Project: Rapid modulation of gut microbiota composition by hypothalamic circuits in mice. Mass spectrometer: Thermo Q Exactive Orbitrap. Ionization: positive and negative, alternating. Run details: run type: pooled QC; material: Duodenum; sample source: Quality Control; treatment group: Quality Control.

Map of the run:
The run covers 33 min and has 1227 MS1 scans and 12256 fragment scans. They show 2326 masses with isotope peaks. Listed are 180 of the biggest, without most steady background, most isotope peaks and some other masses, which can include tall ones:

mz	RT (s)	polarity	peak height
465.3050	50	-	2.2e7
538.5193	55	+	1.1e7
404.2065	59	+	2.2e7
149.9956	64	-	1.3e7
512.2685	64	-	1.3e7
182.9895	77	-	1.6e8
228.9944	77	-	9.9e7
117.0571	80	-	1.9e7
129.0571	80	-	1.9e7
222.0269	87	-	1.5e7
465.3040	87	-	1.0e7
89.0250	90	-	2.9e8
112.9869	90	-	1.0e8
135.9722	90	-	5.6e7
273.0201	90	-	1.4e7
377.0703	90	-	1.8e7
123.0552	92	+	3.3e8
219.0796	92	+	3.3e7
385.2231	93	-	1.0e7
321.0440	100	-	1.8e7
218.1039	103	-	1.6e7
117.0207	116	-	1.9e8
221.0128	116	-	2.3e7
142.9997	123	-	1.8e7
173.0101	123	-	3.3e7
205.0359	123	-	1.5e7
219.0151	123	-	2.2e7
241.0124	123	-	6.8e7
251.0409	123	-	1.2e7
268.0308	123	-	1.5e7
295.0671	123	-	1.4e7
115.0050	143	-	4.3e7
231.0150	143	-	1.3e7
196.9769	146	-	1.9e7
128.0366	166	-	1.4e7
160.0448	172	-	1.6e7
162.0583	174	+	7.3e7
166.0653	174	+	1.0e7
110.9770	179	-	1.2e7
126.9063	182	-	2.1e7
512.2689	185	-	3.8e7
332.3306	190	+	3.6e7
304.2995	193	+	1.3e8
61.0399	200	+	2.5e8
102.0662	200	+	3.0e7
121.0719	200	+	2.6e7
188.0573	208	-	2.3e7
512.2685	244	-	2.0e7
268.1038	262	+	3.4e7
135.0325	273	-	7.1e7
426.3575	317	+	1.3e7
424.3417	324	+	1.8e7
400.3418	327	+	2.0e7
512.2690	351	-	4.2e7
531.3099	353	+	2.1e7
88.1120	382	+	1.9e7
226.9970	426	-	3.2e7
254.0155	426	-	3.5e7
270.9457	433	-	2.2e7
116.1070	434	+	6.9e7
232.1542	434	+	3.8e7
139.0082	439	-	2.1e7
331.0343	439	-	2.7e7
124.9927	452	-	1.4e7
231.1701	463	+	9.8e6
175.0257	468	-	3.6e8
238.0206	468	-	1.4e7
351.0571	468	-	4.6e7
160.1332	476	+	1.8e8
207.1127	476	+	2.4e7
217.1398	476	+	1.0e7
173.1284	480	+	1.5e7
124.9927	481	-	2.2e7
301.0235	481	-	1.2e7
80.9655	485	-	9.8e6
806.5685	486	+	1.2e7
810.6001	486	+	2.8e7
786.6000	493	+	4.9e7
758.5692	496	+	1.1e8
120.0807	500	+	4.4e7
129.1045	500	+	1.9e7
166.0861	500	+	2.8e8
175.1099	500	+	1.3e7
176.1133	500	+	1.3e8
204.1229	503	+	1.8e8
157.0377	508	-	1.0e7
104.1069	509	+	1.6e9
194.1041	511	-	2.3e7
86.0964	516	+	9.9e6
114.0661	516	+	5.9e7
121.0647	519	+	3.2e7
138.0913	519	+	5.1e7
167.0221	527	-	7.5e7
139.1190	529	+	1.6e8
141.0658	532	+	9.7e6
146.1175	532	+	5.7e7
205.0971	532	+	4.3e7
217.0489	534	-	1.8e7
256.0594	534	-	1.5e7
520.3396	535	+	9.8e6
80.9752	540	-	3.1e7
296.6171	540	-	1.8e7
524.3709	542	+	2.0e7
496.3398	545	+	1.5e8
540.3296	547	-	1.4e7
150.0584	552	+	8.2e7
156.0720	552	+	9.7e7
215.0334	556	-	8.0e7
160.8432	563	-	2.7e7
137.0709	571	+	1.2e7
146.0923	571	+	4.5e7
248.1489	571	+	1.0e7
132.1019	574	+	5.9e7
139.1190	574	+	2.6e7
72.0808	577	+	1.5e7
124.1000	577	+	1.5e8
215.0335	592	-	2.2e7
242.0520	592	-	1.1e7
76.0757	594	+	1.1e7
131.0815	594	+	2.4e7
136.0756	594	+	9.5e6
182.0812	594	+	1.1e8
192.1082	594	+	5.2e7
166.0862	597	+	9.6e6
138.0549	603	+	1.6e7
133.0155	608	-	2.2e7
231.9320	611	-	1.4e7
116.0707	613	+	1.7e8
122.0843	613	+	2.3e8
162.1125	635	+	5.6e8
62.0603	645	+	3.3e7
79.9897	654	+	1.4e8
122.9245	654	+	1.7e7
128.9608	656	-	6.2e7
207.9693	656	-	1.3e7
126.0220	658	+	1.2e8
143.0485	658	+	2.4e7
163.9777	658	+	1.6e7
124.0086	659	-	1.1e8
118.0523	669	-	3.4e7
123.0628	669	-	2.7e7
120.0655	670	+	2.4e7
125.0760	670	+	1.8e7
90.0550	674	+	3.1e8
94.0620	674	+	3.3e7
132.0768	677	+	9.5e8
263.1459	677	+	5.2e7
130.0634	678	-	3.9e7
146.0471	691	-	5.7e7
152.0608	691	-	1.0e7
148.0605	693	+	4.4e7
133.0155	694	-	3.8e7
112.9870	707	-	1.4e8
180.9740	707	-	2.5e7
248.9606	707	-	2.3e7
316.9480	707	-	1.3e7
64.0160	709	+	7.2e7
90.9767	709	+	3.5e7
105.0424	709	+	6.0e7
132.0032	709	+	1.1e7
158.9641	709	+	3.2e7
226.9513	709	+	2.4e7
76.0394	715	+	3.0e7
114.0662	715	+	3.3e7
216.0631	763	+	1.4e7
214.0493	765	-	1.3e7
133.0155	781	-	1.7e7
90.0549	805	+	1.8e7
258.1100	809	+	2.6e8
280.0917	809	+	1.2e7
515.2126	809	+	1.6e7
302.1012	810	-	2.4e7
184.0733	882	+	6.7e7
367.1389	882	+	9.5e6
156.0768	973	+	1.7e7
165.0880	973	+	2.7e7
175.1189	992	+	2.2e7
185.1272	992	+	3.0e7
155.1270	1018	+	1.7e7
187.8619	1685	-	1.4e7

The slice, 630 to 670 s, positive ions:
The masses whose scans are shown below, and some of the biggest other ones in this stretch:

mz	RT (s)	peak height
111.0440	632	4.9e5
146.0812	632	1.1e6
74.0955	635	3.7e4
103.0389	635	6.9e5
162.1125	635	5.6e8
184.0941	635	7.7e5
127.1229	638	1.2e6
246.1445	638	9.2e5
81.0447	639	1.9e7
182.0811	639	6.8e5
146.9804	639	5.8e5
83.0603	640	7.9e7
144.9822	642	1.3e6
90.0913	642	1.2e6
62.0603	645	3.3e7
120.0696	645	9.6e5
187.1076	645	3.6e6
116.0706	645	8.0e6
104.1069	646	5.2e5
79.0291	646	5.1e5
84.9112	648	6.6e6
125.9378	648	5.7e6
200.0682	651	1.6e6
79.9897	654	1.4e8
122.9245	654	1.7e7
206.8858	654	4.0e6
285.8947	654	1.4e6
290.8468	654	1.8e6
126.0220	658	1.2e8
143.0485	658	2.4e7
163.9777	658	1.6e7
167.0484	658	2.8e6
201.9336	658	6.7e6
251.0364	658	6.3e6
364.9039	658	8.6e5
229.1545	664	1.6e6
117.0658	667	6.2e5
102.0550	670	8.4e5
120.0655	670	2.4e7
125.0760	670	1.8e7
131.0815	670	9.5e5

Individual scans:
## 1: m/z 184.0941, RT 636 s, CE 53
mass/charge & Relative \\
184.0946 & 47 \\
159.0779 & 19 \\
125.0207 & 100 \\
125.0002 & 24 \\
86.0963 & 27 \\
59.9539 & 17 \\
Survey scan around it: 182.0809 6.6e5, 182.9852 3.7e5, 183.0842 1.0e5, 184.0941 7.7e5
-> C7H15NNaO3+; most likely C7H15NO3 as [M+Na]+. No structure assigned. Class: Organonitrogen compounds. Another ion of the same compound would help confirm this.
Assigned peaks: 184.0946 C7H15NNaO3+ precursor | 125.0207 C4H6NaO3+ (C3H9N lost) | 86.0963 C5H12N+ (C2H3NaO3 lost)

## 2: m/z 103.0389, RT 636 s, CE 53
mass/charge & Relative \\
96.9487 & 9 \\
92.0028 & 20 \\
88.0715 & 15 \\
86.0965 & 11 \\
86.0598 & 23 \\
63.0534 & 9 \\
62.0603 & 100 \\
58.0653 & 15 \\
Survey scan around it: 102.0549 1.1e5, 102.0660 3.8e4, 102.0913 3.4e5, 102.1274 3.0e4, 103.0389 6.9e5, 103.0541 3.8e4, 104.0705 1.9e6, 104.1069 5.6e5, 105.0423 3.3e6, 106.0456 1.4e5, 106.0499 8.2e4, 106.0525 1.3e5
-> Not annotated.

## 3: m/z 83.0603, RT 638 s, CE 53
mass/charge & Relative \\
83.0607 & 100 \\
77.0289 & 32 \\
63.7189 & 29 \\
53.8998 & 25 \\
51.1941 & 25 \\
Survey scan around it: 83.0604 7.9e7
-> The ion is C4H7N2+. A better scan would help confirm this. Some main peaks are unassigned, so the spectrum may be mixed.

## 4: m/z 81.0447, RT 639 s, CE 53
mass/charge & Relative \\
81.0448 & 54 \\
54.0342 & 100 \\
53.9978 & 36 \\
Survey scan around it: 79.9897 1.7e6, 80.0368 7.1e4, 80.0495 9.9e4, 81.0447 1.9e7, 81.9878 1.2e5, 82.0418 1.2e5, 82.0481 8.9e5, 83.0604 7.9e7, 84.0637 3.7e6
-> C4H5N2+; most likely C4H4N2 as [M+H]+. No structure assigned.
Assigned peaks: 81.0448 C4H5N2+ precursor | 54.0342 C3H4N+ (HCN lost)
Ranked candidates for C4H4N2 [M+H]+: 0.29 Pyrimidine, c1cncnc1 | 0.07 Pyridazine, c1ccnnc1 | 0.07 Pyrazine, c1cnccn1 | 0.57 other

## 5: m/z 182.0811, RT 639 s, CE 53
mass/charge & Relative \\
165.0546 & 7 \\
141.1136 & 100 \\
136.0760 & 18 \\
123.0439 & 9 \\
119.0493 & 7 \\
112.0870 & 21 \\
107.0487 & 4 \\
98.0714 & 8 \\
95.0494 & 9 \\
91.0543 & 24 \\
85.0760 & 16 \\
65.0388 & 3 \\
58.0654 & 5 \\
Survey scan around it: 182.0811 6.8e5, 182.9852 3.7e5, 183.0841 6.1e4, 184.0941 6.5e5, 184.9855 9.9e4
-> The ion is C9H12NO3+. Some main peaks are unassigned, so the spectrum may be mixed.

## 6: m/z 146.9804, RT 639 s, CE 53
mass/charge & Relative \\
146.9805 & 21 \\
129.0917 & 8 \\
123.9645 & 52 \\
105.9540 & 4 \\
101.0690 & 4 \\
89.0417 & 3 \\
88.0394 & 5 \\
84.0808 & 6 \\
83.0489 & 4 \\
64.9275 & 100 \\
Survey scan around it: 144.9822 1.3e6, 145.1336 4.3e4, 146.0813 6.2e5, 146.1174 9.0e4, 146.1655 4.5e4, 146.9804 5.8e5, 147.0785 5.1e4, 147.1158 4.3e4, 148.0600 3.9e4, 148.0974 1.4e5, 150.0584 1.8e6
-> Reads as inorganic or metal-containing ion.

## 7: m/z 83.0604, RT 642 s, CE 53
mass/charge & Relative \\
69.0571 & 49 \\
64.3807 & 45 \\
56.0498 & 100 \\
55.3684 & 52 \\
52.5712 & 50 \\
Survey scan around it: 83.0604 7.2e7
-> The ion is C4H7N2+. A better scan would help confirm this.

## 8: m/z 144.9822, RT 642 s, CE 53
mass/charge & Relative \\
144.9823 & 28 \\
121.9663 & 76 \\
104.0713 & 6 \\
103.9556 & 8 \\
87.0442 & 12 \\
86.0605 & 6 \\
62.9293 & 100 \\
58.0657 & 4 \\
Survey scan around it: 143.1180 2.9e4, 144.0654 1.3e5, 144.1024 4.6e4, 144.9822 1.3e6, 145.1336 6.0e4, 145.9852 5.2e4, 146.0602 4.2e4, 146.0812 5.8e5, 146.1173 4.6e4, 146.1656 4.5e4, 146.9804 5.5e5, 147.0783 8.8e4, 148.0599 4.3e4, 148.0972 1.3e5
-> Reads as inorganic or metal-containing ion.

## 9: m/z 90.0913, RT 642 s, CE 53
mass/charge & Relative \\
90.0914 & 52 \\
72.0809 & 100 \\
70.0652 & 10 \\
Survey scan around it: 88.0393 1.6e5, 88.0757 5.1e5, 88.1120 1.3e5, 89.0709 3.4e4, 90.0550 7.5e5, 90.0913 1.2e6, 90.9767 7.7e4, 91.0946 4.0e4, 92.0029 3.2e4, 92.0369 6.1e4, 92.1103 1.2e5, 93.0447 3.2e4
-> [M+H]+ of C4H11NO, probably Dimethylethanolamine, CN(C)CCO. Class: Organonitrogen compounds.
Assigned peaks: 90.0914 C4H12NO+ precursor | 72.0809 C4H10N+ (H2O lost)
Ranked candidates for C4H11NO [M+H]+: 0.77 Dimethylethanolamine, CN(C)CCO | 0.23 other

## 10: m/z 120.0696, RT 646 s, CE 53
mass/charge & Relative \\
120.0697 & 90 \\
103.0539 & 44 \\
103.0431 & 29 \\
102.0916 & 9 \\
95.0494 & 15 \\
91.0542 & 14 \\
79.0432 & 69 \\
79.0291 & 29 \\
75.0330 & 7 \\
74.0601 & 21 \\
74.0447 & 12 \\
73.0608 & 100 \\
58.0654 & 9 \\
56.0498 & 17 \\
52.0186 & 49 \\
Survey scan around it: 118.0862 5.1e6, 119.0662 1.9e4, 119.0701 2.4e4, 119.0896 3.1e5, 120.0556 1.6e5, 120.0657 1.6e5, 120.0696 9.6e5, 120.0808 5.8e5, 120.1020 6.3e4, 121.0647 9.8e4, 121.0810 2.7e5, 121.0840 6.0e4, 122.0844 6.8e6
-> Not annotated. The spectrum may be mixed.

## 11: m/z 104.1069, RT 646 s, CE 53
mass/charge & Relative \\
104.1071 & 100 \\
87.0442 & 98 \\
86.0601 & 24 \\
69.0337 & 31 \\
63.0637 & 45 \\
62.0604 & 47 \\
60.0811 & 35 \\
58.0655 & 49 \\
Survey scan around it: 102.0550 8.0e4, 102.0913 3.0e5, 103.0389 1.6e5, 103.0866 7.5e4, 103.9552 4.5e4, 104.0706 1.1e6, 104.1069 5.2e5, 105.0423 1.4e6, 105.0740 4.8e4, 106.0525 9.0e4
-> The ion is C5H14NO+. The spectrum may be mixed.

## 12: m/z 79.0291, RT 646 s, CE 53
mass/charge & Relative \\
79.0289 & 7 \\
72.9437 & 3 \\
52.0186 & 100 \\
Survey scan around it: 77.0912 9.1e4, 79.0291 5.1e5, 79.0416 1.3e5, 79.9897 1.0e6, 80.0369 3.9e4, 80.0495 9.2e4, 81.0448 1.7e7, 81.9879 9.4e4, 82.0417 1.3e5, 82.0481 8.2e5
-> C4H3N2+; most likely C4H2N2 as [M+H]+. No structure assigned.
Assigned peaks: 79.0289 C4H3N2+ precursor | 52.0186 C3H2N+ (HCN lost)

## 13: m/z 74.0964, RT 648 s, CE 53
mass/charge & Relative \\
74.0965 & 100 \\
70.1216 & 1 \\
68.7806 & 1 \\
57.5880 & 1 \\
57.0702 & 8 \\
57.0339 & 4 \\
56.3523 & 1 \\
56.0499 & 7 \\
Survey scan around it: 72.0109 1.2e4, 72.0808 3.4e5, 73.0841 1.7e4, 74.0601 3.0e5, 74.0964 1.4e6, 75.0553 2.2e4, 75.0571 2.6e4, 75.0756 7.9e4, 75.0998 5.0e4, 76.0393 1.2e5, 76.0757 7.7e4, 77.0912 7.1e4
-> The ion is C4H12N+.

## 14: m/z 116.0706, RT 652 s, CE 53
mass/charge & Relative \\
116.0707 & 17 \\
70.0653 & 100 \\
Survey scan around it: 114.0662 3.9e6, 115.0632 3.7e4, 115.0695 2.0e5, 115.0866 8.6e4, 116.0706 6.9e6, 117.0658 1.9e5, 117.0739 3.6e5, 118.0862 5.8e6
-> C5H10NO2+; most likely C5H9NO2 as [M+H]+. No structure assigned. Class: Carboxylic acids and derivatives. A better scan would help confirm this.
Assigned peaks: 116.0707 C5H10NO2+ precursor | 70.0653 C4H8N+ (CH2O2 lost)
Ranked candidates for C5H9NO2 [M+H]+: 0.31 Proline, O=C(O)C1CCCN1 | 0.69 other

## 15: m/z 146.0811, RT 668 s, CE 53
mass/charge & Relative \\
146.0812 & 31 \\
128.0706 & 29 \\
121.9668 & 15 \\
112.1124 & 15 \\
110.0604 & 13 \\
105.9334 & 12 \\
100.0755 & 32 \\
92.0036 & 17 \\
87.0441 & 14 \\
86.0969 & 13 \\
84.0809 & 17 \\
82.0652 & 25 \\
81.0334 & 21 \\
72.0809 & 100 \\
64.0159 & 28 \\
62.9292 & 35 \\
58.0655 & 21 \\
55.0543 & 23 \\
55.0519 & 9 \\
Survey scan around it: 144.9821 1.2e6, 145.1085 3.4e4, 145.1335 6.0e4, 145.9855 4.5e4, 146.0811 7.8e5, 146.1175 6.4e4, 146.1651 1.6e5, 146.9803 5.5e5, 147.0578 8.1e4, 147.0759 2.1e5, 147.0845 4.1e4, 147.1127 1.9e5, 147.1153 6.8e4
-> C6H12NO3+; most likely C6H11NO3 as [M+H]+. No structure assigned. Class: Carboxylic acids and derivatives.
Assigned peaks: 146.0812 C6H12NO3+ precursor | 128.0706 C6H10NO2+ (H2O lost) | 110.0604 C6H8NO+ (2 H2O lost) | 100.0755 C5H10NO+ (CH2O2 lost) | 87.0441 C4H7O2+ (C2H5NO lost) | 84.0809 C5H10N+ (CH2O3 lost) | 82.0652 C5H8N+ (CH2O2 + H2O lost) | 81.0334 C5H5O+ | 72.0809 C4H10N+ (C2H2O3 lost) | 58.0655 C3H8N+ (C3H4O3 lost) | 55.0543 C4H7+ (C2H5NO3 lost)
Ranked candidates for C6H11NO3 [M+H]+: 0.07 O=C(O)C1CCC(O)CN1 | 0.05 3-amino-4-methyl-2-oxopentanoic acid, CC(C)C(N)C(=O)C(=O)O | 0.05 2-formamido-3-methylbutanoic acid, CC(C)C(NC=O)C(=O)O | 0.83 other

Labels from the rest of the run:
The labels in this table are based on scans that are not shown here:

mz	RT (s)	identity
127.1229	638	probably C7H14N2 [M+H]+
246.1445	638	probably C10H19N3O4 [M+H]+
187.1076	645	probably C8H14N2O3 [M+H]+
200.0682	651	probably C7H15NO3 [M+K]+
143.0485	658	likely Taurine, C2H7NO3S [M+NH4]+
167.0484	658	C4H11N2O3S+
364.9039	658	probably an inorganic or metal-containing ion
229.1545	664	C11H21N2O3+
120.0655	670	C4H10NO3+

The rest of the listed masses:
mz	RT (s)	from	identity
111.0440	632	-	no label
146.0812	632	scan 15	probably C6H11NO3 [M+H]+
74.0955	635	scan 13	probably C4H12N+
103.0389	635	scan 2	no label
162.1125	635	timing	probably [M+H]+ of the molecule that gives 184.0941 (C7H15NO3)
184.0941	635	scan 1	probably C7H15NO3 [M+Na]+
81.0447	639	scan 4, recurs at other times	probably C4H4N2 [M+H]+ (perhaps background, or a peak's tail)
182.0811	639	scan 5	probably C9H12NO3+ (the spectrum may be mixed)
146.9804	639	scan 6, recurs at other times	probably an inorganic or metal-containing ion (perhaps background, or a peak's tail)
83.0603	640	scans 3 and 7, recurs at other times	probably C4H7N2+ (the spectrum may be mixed) (perhaps background, or a peak's tail)
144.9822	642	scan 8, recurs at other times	probably an inorganic or metal-containing ion (perhaps background, or a peak's tail)
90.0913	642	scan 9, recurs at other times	likely Dimethylethanolamine, C4H11NO [M+H]+ (perhaps background, or a peak's tail)
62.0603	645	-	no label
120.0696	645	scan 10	no label
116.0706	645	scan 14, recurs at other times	probably C5H9NO2 [M+H]+ (perhaps background, or a peak's tail)
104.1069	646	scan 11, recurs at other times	probably C5H14NO+ (the spectrum may be mixed) (perhaps background, or a peak's tail)
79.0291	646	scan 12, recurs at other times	probably C4H2N2 [M+H]+ (perhaps background, or a peak's tail)
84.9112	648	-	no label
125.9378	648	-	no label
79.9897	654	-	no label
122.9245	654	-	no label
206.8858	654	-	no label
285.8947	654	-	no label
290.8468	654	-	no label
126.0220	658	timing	probably [M+H]+ of the molecule that gives 143.0485 (likely Taurine)
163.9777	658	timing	probably [M+K]+ of the molecule that gives 143.0485 (likely Taurine)
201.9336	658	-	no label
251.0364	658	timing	probably [2M+H]+ of the molecule that gives 143.0485 (likely Taurine)
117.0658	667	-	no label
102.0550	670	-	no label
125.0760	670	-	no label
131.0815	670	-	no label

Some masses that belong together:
- At 635 s, 2 masses probably come from one molecule, C7H15NO3: 184.0941 [M+Na]+ and 162.1125 [M+H]+.
- At 658 s, 4 masses probably come from one molecule, likely Taurine (C2H7NO3S): 143.0485 [M+NH4]+, 126.0220 [M+H]+, 163.9777 [M+K]+ and 251.0364 [2M+H]+.